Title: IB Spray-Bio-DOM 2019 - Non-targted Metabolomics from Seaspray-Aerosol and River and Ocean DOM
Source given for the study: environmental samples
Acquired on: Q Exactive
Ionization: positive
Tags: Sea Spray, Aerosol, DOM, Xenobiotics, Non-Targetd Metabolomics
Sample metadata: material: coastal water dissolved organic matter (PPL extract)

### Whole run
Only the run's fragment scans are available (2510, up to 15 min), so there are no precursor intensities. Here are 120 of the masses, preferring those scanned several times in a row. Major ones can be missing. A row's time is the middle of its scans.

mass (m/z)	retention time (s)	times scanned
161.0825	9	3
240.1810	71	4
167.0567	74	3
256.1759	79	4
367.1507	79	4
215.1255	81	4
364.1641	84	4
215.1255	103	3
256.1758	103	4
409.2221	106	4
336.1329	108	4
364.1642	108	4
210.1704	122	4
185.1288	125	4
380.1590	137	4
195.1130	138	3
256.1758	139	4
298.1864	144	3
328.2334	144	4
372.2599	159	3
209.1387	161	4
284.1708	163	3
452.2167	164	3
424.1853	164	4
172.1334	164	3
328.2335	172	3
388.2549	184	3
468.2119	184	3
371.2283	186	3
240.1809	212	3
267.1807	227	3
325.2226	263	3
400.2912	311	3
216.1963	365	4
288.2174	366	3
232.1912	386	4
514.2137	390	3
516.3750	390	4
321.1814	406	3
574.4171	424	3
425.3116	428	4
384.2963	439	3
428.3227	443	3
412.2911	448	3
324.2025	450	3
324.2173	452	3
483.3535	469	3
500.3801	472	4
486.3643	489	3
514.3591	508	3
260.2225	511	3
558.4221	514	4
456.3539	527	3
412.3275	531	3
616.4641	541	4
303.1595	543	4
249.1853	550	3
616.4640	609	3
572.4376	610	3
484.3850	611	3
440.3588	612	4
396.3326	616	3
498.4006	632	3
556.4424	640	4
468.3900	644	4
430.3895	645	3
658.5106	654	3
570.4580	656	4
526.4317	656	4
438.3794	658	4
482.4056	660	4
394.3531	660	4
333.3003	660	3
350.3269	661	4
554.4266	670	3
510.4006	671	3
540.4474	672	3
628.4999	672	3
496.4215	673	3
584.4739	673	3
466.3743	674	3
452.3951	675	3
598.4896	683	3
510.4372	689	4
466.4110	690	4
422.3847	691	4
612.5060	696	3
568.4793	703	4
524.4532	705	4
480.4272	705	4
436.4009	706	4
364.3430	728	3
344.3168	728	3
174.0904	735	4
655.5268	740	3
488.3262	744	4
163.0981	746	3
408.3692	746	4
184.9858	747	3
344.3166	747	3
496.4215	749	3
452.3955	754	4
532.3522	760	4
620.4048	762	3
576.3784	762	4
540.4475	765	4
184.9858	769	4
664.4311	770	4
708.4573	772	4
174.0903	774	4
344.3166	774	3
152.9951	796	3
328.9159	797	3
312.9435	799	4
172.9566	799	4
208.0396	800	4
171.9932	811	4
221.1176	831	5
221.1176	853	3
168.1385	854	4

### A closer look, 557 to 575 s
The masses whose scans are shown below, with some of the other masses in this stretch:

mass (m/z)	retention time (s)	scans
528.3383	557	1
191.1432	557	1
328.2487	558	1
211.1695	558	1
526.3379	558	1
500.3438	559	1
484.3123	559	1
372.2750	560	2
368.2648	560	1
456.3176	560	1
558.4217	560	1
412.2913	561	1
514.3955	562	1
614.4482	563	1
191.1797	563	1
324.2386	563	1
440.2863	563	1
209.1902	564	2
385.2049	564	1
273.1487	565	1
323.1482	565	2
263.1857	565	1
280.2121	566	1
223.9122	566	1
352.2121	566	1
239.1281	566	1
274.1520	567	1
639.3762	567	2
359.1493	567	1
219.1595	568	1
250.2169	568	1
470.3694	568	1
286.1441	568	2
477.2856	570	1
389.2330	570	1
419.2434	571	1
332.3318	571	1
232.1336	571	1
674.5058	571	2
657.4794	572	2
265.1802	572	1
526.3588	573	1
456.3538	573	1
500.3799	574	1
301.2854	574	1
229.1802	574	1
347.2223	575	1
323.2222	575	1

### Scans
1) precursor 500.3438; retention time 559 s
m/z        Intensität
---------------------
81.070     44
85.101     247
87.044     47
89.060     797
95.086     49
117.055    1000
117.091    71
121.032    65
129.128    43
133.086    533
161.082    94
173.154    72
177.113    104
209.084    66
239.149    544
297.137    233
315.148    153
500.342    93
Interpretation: [M+NH4]+ of C23H46O10; a weak lead is CCCCCCOCCOCCOCCOCCOCCOCCOCCOCC(=O)OC or something close to it. (p = 0.50).
Ranked candidates for C23H46O10 [M+NH4]+: 14% CCCCCCOCCOCCOCCOCCOCCOCCOCCOCC(=O)OC | 5% CCCCCCOCCOCCOCCOCCOCCOCCOCCOCCC(=O)O | 81% something else
Peak assignments: 81.070 C6H9+ | 85.101 C6H13+ | 87.044 C4H7O2+ | 89.060 C4H9O2+ | 95.086 C7H11+ | 117.055 C5H9O3+ | 117.091 C6H13O2+ | 129.128 C8H17O+ | 161.082 C7H13O4+ | 173.154 C10H21O2+ | 177.113 C8H17O4+ | 239.149 C10H23O6+ | 500.342 C23H50NO10+ (precursor)

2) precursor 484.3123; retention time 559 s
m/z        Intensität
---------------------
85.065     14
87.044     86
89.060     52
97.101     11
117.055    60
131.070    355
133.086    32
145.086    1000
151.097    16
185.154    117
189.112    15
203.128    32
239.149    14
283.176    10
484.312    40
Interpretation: C22H46NO10+; most likely C22H42O10 as [M+NH4]+. No structure assigned. (p = 0.88).
Ranked candidates for C22H42O10 [M+NH4]+: 22% C=CCOCCOCCOCCOCCOCCOCCOCCOCCC(=O)OCC | 11% CCOC(=O)CCOCCOCCOCCOCCOCCOCCOC1CCCCO1 | 7% CCOC(=O)CCOCCOCCOCCOCCOCCOCCC(=O)OC(C)(C)C | 5% C=COCCOCCOCCOCCOCCOCCOCCOCCOCCOC=C | 55% something else
Peak assignments: 87.044 C4H7O2+ | 89.060 C4H9O2+ | 117.055 C5H9O3+ | 131.070 C6H11O3+ | 145.086 C7H13O3+ | 185.154 C11H21O2+ | 484.312 C22H46NO10+ (precursor)

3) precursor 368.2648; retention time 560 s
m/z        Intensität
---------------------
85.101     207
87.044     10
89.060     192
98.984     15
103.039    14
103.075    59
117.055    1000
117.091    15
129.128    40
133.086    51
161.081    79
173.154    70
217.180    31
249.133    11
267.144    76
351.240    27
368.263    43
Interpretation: [M+NH4]+ of C17H34O7, probably CCCCCCOCCOCCOCCOCCOCC(=O)OC. (p = 0.74). Likely class: Carboxylic acids and derivatives.
Ranked candidates for C17H34O7 [M+NH4]+: 74% CCCCCCOCCOCCOCCOCCOCC(=O)OC | 26% something else
Peak assignments: 85.101 C6H13+ | 89.060 C4H9O2+ | 103.075 C5H11O2+ | 117.055 C5H9O3+ | 161.081 C7H13O4+ | 173.154 C10H21O2+ (loss of C7H17NO5) | 267.144 C11H23O7+ (loss of C6H15N) | 368.263 C17H38NO7+ (precursor)

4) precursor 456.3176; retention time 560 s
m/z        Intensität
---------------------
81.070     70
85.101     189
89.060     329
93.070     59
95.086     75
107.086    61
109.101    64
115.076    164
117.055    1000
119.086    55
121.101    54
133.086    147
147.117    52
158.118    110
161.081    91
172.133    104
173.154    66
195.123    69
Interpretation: Tentatively CCCCCCOCCOCCOCCOCCOCCOCCOCC(=O)OC (C21H42O9, [M+NH4]+). (p = 0.68). Likely class: Carboxylic acids and derivatives.
Ranked candidates for C21H42O9 [M+NH4]+: 68% CCCCCCOCCOCCOCCOCCOCCOCCOCC(=O)OC | 32% something else
Peak assignments: 81.070 C6H9+ | 85.101 C6H13+ | 89.060 C4H9O2+ | 93.070 C7H9+ | 95.086 C7H11+ | 107.086 C8H11+ | 109.101 C8H13+ | 115.076 C6H11O2+ | 117.055 C5H9O3+ | 119.086 C9H11+ | 121.101 C9H13+ | 147.117 C11H15+ | 158.118 C8H16NO2+ | 161.081 C7H13O4+ | 172.133 C9H18NO2+ | 173.154 C10H21O2+ | 195.123 C8H19O5+

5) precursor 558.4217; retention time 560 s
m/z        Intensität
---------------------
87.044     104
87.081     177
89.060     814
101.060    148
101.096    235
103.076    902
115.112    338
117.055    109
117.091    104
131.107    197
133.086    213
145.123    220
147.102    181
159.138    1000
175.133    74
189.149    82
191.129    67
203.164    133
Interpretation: C27H60NO10+; most likely C27H56O10 as [M+NH4]+. No structure assigned. (p = 0.93). Likely class: Organooxygen compounds.
Ranked candidates for C27H56O10 [M+NH4]+: 11% CCCCCOCCOCCOCCOCCOCCOCCOCCOCCOCCOCCCC | 89% something else
Peak assignments: 87.044 C4H7O2+ | 87.081 C5H11O+ | 89.060 C4H9O2+ | 101.060 C5H9O2+ | 101.096 C6H13O+ | 103.076 C5H11O2+ | 115.112 C7H15O+ | 117.055 C5H9O3+ | 117.091 C6H13O2+ | 131.107 C7H15O2+ | 145.123 C8H17O2+ | 147.102 C7H15O3+ | 159.138 C9H19O2+ | 175.133 C9H19O3+ | 189.149 C10H21O3+ | 191.129 C9H19O4+ | 203.164 C11H23O3+

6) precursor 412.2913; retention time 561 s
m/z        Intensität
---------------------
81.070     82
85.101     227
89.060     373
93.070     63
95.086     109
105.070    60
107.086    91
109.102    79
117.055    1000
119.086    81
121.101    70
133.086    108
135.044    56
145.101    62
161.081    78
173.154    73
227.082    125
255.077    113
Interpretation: Tentative composition C19H42NO8+. (p = 0.54).
Peak assignments: 81.070 C6H9+ | 85.101 C6H13+ | 89.060 C4H9O2+ | 93.070 C7H9+ | 95.086 C7H11+ | 105.070 C8H9+ | 107.086 C8H11+ | 109.102 C8H13+ | 117.055 C5H9O3+ | 119.086 C9H11+ | 121.101 C9H13+ | 135.044 C8H7O2+ | 145.101 C11H13+ | 161.081 C7H13O4+ | 173.154 C10H21O2+

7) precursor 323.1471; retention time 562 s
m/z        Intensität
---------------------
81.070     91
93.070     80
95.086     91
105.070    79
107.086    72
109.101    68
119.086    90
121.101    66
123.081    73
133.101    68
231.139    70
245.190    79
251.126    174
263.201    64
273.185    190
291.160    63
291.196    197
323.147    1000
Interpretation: C15H24NaO6+; most likely C15H24O6 as [M+Na]+. No structure assigned. (p = 0.70).
Peak assignments: 81.070 C6H9+ | 93.070 C7H9+ | 95.086 C7H11+ | 105.070 C8H9+ | 107.086 C8H11+ | 109.101 C8H13+ | 119.086 C9H11+ | 121.101 C9H13+ | 123.081 C8H11O+ | 231.139 C15H19O2+ | 251.126 C12H20NaO4+ (loss of C3H4O2) | 323.147 C15H24NaO6+ (precursor)

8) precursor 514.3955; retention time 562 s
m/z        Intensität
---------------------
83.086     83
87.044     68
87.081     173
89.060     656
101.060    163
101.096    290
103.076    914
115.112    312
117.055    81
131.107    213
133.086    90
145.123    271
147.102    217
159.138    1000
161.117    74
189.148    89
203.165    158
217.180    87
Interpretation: C25H56NO9+; most likely C25H52O9 as [M+NH4]+. No structure assigned. (p = 0.95). Likely class: Organooxygen compounds.
Peak assignments: 83.086 C6H11+ | 87.044 C4H7O2+ | 87.081 C5H11O+ | 89.060 C4H9O2+ | 101.060 C5H9O2+ | 101.096 C6H13O+ | 103.076 C5H11O2+ | 115.112 C7H15O+ | 117.055 C5H9O3+ | 131.107 C7H15O2+ | 145.123 C8H17O2+ | 147.102 C7H15O3+ | 159.138 C9H19O2+ | 161.117 C8H17O3+ | 189.148 C10H21O3+ | 203.165 C11H23O3+ | 217.180 C12H25O3+

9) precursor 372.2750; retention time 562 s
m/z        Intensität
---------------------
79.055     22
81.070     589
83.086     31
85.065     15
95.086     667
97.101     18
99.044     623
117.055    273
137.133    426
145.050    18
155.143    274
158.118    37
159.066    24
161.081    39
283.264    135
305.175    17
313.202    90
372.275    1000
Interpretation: Composition C20H38NO5+; not identified further. (p = 0.99).
Peak assignments: 81.070 C6H9+ | 83.086 C6H11+ | 95.086 C7H11+ | 99.044 C5H7O2+ | 117.055 C5H9O3+ | 137.133 C10H17+ | 155.143 C10H19O+ | 158.118 C8H16NO2+ | 161.081 C7H13O4+ | 283.264 C18H35O2+ (loss of C2H3NO3) | 313.202 C17H29O5+ (loss of C3H9N) | 372.275 C20H38NO5+ (precursor)

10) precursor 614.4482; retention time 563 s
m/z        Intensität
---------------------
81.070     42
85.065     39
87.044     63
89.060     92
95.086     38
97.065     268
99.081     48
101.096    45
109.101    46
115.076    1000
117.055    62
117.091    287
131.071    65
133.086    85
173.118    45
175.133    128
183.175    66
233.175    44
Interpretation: C30H64NO11+; most likely C30H60O11 as [M+NH4]+. No structure assigned. (p = 0.92). Likely class: Organooxygen compounds.
Ranked candidates for C30H60O11 [M+NH4]+: 14% CC(O)COC(C)COC(C)COC(C)COC(C)COC(C)COC(C)COC(C)COC(C)COCC1CO1 (in silico) | 3% CC(CO)OCC(C)OCC(C)OCC(C)OCC(C)OCC(C)OCC(C)OCC(C)OCC(C)OCC1CO1 (in silico) | 83% something else
Peak assignments: 81.070 C6H9+ | 87.044 C4H7O2+ | 89.060 C4H9O2+ | 97.065 C6H9O+ | 99.081 C6H11O+ | 101.096 C6H13O+ | 109.101 C8H13+ | 115.076 C6H11O2+ | 117.055 C5H9O3+ | 117.091 C6H13O2+ | 131.071 C6H11O3+ | 173.118 C9H17O3+ | 175.133 C9H19O3+ | 183.175 C12H23O+ | 233.175 C12H25O4+

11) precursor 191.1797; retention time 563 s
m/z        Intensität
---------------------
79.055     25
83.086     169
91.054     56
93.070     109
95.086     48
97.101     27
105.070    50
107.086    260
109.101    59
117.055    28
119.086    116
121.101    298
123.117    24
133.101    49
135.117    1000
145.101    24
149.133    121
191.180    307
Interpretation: Composition C14H23+; not identified further. (p = 1.00).
Peak assignments: 83.086 C6H11+ (loss of C8H12) | 91.054 C7H7+ (loss of C7H16) | 93.070 C7H9+ (loss of C7H14) | 95.086 C7H11+ (loss of C7H12) | 105.070 C8H9+ (loss of C6H14) | 107.086 C8H11+ (loss of C6H12) | 109.101 C8H13+ (loss of C6H10) | 119.086 C9H11+ (loss of C5H12) | 121.101 C9H13+ (loss of C5H10) | 135.117 C10H15+ (loss of C4H8) | 149.133 C11H17+ (loss of C3H6) | 191.180 C14H23+ (precursor)

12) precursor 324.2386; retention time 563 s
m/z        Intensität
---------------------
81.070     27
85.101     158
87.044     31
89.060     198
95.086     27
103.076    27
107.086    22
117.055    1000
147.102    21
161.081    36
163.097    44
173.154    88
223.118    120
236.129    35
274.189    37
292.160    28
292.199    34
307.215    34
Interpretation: C15H34NO6+; most likely C15H30O6 as [M+NH4]+. No structure assigned. (p = 0.98).
Ranked candidates for C15H30O6 [M+NH4]+: 22% methyl 2-[2-[2-(2-hexoxyethoxy)ethoxy]ethoxy]acetate, CCCCCCOCCOCCOCCOCC(=O)OC (in silico) | 78% something else
Peak assignments: 85.101 C6H13+ | 89.060 C4H9O2+ | 117.055 C5H9O3+ | 163.097 C7H15O4+ (loss of C8H19NO2) | 173.154 C10H21O2+ (loss of C5H13NO4) | 223.118 C9H19O6+ (loss of C6H15N)

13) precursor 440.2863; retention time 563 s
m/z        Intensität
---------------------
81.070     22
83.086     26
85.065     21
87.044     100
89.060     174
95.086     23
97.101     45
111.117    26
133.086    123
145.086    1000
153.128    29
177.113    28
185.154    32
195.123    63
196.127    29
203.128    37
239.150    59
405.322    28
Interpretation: C20H42NO9+; most likely C20H38O9 as [M+NH4]+. No structure assigned. (p = 0.72).
Peak assignments: 87.044 C4H7O2+ | 89.060 C4H9O2+ | 97.101 C7H13+ | 145.086 C7H13O3+ | 195.123 C8H19O5+ | 239.150 C10H23O6+

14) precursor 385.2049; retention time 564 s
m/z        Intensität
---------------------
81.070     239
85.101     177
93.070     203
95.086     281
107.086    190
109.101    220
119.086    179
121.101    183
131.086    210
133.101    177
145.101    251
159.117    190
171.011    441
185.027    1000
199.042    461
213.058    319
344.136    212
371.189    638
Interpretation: C20H33O5S+; most likely C20H32O5S as [M+H]+. No structure assigned. (p = 0.97).
Peak assignments: 81.070 C6H9+ | 85.101 C6H13+ | 93.070 C7H9+ | 95.086 C7H11+ | 107.086 C8H11+ | 109.101 C8H13+ | 119.086 C9H11+ | 121.101 C9H13+ | 131.086 C10H11+ | 145.101 C11H13+ | 159.117 C12H15+ | 171.011 C7H7O3S+ | 185.027 C8H9O3S+ | 199.042 C9H11O3S+ (loss of C11H22O2) | 213.058 C10H13O3S+ (loss of C10H20O2) | 371.189 C19H31O5S+ (loss of CH2)

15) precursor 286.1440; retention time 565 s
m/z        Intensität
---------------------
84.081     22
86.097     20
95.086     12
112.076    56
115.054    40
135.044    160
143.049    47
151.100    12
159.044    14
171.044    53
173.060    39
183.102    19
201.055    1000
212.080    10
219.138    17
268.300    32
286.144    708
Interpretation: C17H19NO3, seen as [M+H]+. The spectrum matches Piperine, O=C(C=CC=Cc1ccc2c(c1)OCO2)N1CCCCC1 (MSI level 2).
Peak assignments: 84.081 C5H10N+ tetrahydropyridinium (piperidine type) | 86.097 C5H12N+ | 112.076 C6H10NO+ (loss of C11H10O2) | 115.054 C9H7+ (loss of C8H13NO3) | 135.044 C8H7O2+ (loss of C9H13NO) | 143.049 C10H7O+ (loss of C7H13NO2) | 159.044 C10H7O2+ (loss of C7H13NO) | 171.044 C11H7O2+ (loss of C6H13NO) | 173.060 C11H9O2+ (loss of C6H11NO) | 201.055 C12H9O3+ (loss of C5H11N) | 286.144 C17H20NO3+ (precursor)

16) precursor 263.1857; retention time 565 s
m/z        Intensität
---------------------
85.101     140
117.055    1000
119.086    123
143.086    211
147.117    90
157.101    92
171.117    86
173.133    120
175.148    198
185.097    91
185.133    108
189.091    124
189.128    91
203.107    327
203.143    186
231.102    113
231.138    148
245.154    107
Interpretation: Composition C13H27O5+; not identified further. This ion alone may not settle the call. (p = 0.97).
Peak assignments: 85.101 C6H13+ (loss of C7H14O5) | 117.055 C5H9O3+ (loss of C8H18O2) | 119.086 C9H11+ | 143.086 C11H11+ | 147.117 C11H15+ | 173.133 C13H17+

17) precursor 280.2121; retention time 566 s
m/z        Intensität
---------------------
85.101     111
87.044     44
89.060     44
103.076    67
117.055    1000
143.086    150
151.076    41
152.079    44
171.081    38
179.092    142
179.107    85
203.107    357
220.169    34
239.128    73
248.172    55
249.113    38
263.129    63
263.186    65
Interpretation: [M+NH4]+ of C13H26O5; a weak lead is methyl 2-[2-(2-hexoxyethoxy)ethoxy]acetate, CCCCCCOCCOCCOCC(=O)OC or something close to it. (p = 0.51). Likely class: Carboxylic acids and derivatives.
Ranked candidates for C13H26O5 [M+NH4]+: 42% methyl 2-[2-(2-hexoxyethoxy)ethoxy]acetate, CCCCCCOCCOCCOCC(=O)OC | 58% something else
Peak assignments: 85.101 C6H13+ (loss of C7H17NO5) | 87.044 C4H7O2+ | 89.060 C4H9O2+ (loss of C9H21NO3) | 103.076 C5H11O2+ (loss of C8H19NO3) | 117.055 C5H9O3+ | 143.086 C11H11+ | 151.076 C9H11O2+ | 179.092 C7H15O5+ (loss of C6H15N) | 263.186 C13H27O5+ (loss of NH3)

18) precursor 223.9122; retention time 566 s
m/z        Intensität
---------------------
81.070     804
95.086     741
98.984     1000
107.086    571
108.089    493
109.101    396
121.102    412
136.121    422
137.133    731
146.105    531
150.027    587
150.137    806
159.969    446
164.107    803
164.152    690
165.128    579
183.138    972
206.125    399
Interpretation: No confident match or formula.

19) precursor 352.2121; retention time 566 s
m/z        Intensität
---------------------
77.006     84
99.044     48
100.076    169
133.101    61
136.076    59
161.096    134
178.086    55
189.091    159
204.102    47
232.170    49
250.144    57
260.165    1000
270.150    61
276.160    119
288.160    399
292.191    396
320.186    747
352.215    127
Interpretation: C19H30NO5+; most likely C19H29NO5 as [M+H]+. No structure assigned. (p = 0.88).
Peak assignments: 99.044 C5H7O2+ | 100.076 C5H10NO+ | 136.076 C8H10NO+ | 161.096 C11H13O+ (loss of C8H17NO4) | 178.086 C10H12NO2+ (loss of C9H18O3) | 189.091 C12H13O2+ (loss of C7H17NO3) | 204.102 C12H14NO2+ (loss of C7H16O3) | 232.170 C15H22NO+ (loss of C4H8O4) | 250.144 C14H20NO3+ (loss of C5H10O2) | 260.165 C16H22NO2+ (loss of C3H8O3) | 270.150 C17H20NO2+ | 276.160 C16H22NO3+ (loss of C3H8O2) | 288.160 C17H22NO3+ | 292.191 C17H26NO3+ (loss of C2H4O2) | 320.186 C18H26NO4+ (loss of CH4O) | 352.215 C19H30NO5+ (precursor)

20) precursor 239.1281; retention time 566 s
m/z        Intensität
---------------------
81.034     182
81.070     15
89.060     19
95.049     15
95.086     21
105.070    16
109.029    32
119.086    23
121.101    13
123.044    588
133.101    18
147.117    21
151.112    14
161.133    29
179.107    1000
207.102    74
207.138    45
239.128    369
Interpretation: C13H19O4+; most likely C13H18O4 as [M+H]+. No structure assigned. (p = 0.98).
Peak assignments: 81.034 C5H5O+ (loss of C8H14O3) | 123.044 C7H7O2+ (loss of C6H12O2) | 179.107 C11H15O2+ (loss of C2H4O2) | 207.102 C12H15O3+ (loss of CH4O) | 239.128 C13H19O4+ (precursor)

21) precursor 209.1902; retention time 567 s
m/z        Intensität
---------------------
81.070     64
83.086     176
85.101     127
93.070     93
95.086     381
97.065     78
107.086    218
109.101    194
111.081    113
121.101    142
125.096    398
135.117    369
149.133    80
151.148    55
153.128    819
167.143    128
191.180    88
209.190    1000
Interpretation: Composition C14H25O+; not identified further. (p = 1.00).
Peak assignments: 81.070 C6H9+ (loss of C8H16O) | 83.086 C6H11+ (loss of C8H14O) | 85.101 C6H13+ (loss of C8H12O) | 93.070 C7H9+ (loss of C7H16O) | 95.086 C7H11+ (loss of C7H14O) | 97.065 C6H9O+ (loss of C8H16) | 107.086 C8H11+ (loss of C6H14O) | 109.101 C8H13+ (loss of C6H12O) | 111.081 C7H11O+ (loss of C7H14) | 121.101 C9H13+ (loss of C5H12O) | 125.096 C8H13O+ (loss of C6H12) | 135.117 C10H15+ (loss of C4H10O) | 149.133 C11H17+ (loss of C3H8O) | 151.148 C11H19+ (loss of C3H6O) | 153.128 C10H17O+ (loss of C4H8) | 167.143 C11H19O+ (loss of C3H6) | 191.180 C14H23+ (loss of H2O) | 209.190 C14H25O+ (precursor)

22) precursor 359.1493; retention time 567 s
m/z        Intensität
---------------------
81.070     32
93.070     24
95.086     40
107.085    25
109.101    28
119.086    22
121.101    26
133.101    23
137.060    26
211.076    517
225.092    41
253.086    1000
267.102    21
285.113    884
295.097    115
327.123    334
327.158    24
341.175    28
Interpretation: C20H23O6+; most likely C20H22O6 as [M+H]+. No structure assigned. (p = 0.97).
Peak assignments: 95.086 C7H11+ | 211.076 C14H11O2+ (loss of C6H12O4) | 225.092 C15H13O2+ (loss of C5H10O4) | 253.086 C16H13O3+ (loss of C4H10O3) | 285.113 C17H17O4+ (loss of C3H6O2) | 295.097 C18H15O4+ | 327.123 C19H19O5+ (loss of CH4O)

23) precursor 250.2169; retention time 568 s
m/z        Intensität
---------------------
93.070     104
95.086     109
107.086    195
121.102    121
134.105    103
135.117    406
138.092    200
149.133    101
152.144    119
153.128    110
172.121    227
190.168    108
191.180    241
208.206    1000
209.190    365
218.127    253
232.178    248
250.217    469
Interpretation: Composition C16H28NO+; not identified further. This ion alone may not settle the call. (p = 0.97).
Peak assignments: 93.070 C7H9+ (loss of C9H19NO) | 95.086 C7H11+ (loss of C9H17NO) | 107.086 C8H11+ (loss of C8H17NO) | 121.102 C9H13+ (loss of C7H15NO) | 135.117 C10H15+ (loss of C6H13NO) | 138.092 C8H12NO+ (loss of C8H16) | 149.133 C11H17+ (loss of C5H11NO) | 152.144 C10H18N+ (loss of C6H10O) | 153.128 C10H17O+ (loss of C6H11N) | 191.180 C14H23+ (loss of C2H5NO) | 208.206 C14H26N+ (loss of C2H2O) | 209.190 C14H25O+ (loss of C2H3N) | 250.217 C16H28NO+ (precursor)

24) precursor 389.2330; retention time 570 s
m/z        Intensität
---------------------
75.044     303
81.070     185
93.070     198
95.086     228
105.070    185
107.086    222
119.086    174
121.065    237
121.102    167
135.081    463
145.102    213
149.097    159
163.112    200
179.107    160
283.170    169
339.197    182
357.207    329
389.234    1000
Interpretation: Composition C23H33O5+; not identified further. (p = 0.97).
Peak assignments: 75.044 C3H7O2+ | 81.070 C6H9+ | 93.070 C7H9+ | 95.086 C7H11+ | 105.070 C8H9+ | 107.086 C8H11+ | 119.086 C9H11+ | 121.065 C8H9O+ | 121.102 C9H13+ | 135.081 C9H11O+ | 145.102 C11H13+ | 149.097 C10H13O+ | 163.112 C11H15O+ | 179.107 C11H15O2+ | 283.170 C19H23O2+ (loss of C4H10O3) | 339.197 C22H27O3+ | 357.207 C22H29O4+ (loss of CH4O) | 389.234 C23H33O5+ (precursor)

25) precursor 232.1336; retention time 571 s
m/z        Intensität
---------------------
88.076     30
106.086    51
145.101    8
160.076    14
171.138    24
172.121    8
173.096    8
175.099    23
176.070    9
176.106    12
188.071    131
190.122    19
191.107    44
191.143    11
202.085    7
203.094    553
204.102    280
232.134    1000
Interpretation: C14H17NO2, seen as [M+H]+. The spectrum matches 7-Diethylamino-4-methylcoumarin, C(C)N(CC)c1ccc2c(C)cc(=O)oc2c1 (MSI level 2).
Peak assignments: 160.076 C10H10NO+ (loss of C4H8O) | 176.106 C11H14NO+ (loss of C3H4O) | 188.071 C11H10NO2+ (loss of C3H8) | 203.094 C12H13NO2+• | 204.102 C12H14NO2+ (loss of C2H4) | 232.134 C14H18NO2+ (precursor)

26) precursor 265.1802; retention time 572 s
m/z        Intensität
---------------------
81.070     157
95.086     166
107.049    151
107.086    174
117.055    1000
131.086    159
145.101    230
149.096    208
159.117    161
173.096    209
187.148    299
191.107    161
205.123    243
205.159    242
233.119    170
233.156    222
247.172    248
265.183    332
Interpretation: Composition C16H25O3+; not identified further. (p = 0.97).
Peak assignments: 81.070 C6H9+ (loss of C10H16O3) | 95.086 C7H11+ (loss of C9H14O3) | 107.049 C7H7O+ (loss of C9H18O2) | 107.086 C8H11+ (loss of C8H14O3) | 117.055 C5H9O3+ (loss of C11H16) | 131.086 C10H11+ (loss of C6H14O3) | 145.101 C11H13+ (loss of C5H12O3) | 149.096 C10H13O+ (loss of C6H12O2) | 159.117 C12H15+ (loss of C4H10O3) | 187.148 C14H19+ (loss of C2H6O3) | 191.107 C12H15O2+ (loss of C4H10O) | 205.123 C13H17O2+ (loss of C3H8O) | 205.159 C14H21O+ (loss of C2H4O2) | 265.183 C16H25O3+ (precursor)

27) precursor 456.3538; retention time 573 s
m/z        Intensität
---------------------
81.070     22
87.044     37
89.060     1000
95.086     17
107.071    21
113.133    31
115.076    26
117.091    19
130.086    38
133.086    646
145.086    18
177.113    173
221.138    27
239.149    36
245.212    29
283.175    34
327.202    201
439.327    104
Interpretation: C22H50NO8+; most likely C22H46O8 as [M+NH4]+. No structure assigned. (p = 0.99). Likely class: Organooxygen compounds.
Ranked candidates for C22H46O8 [M+NH4]+: 50% CCCCCCCCOCCOCCOCCOCCOCCOCCOCCO | 7% CCCCC(CC)COCCOCCOCCOCCOCCOCCOCCO | 43% something else
Peak assignments: 89.060 C4H9O2+ | 177.113 C8H17O4+ | 327.202 C14H31O8+ (loss of C8H19N) | 439.327 C22H47O8+ (loss of NH3)

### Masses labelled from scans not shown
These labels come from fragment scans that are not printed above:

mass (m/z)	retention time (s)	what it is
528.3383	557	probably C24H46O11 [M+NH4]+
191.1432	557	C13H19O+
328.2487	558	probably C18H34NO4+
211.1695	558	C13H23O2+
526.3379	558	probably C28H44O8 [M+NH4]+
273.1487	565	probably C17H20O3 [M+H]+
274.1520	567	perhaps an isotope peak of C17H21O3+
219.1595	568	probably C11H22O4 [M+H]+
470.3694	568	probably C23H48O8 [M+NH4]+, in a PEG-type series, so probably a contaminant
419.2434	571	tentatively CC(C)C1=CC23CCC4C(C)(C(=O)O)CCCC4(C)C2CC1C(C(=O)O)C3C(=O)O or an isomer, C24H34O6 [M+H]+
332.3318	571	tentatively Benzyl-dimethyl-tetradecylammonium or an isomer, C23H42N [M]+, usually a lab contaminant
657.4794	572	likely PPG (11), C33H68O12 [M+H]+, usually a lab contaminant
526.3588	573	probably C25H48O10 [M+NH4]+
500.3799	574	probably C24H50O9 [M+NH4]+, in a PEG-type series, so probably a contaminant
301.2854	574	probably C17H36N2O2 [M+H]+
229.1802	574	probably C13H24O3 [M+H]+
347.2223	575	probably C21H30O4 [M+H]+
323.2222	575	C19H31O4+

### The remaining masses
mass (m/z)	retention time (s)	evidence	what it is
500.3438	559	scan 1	tentatively CCCCCCOCCOCCOCCOCCOCCOCCOCCOCC(=O)OC or an isomer, C23H46O10 [M+NH4]+, usually a lab contaminant
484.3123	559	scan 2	probably C22H42O10 [M+NH4]+
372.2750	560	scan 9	C20H38NO5+
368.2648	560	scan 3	likely CCCCCCOCCOCCOCCOCCOCC(=O)OC, C17H34O7 [M+NH4]+, usually a lab contaminant
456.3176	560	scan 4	tentatively CCCCCCOCCOCCOCCOCCOCCOCCOCC(=O)OC, C21H42O9 [M+NH4]+, usually a lab contaminant
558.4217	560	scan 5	probably C27H56O10 [M+NH4]+, in a PEG-type series, so probably a contaminant
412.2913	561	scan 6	tentatively C19H42NO8+, in a PEG-type series, so probably a contaminant
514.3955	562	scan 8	probably C25H52O9 [M+NH4]+, in a PEG-type series, so probably a contaminant
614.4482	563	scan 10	probably C30H60O11 [M+NH4]+
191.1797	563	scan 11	C14H23+
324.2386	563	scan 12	probably C15H30O6 [M+NH4]+, in a PEG-type series, so probably a contaminant
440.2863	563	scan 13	probably C20H38O9 [M+NH4]+
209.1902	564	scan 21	C14H25O+
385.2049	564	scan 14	probably C20H32O5S [M+H]+
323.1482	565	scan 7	probably C15H24O6 [M+Na]+
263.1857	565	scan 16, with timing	probably [M+H]+ of the molecule that gives 280.2121 (tentatively methyl 2-[2-(2-hexoxyethoxy)ethoxy]acetate or an isomer), though it lies in a PEG-type series
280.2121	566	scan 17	tentatively methyl 2-[2-(2-hexoxyethoxy)ethoxy]acetate or an isomer, C13H26O5 [M+NH4]+, though it lies in a PEG-type series
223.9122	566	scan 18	unknown
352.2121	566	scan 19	probably C19H29NO5 [M+H]+
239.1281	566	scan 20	probably C13H18O4 [M+H]+
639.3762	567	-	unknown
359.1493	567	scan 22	probably C20H22O6 [M+H]+
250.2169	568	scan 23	probably C16H28NO+
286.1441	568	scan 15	putatively Piperine, C17H19NO3 [M+H]+
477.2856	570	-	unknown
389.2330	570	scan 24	C23H33O5+
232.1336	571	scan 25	putatively 7-Diethylamino-4-methylcoumarin, C14H17NO2 [M+H]+, usually a lab contaminant
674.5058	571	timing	probably [M+NH4]+ of the molecule that gives 657.4794 (likely PPG (11)), usually a lab contaminant
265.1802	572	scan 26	C16H25O3+
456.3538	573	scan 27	probably C22H46O8 [M+NH4]+, in a PEG-type series, so probably a contaminant

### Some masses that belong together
- At 566 s, 2 masses probably come from one molecule, tentatively methyl 2-[2-(2-hexoxyethoxy)ethoxy]acetate or an isomer (C13H26O5), though it lies in a PEG-type series: 280.2121 [M+NH4]+ and 263.1857 [M+H]+.
- At 572 s, 2 masses probably come from one molecule, likely PPG (11) (C33H68O12), usually a lab contaminant: 657.4794 [M+H]+ and 674.5058 [M+NH4]+.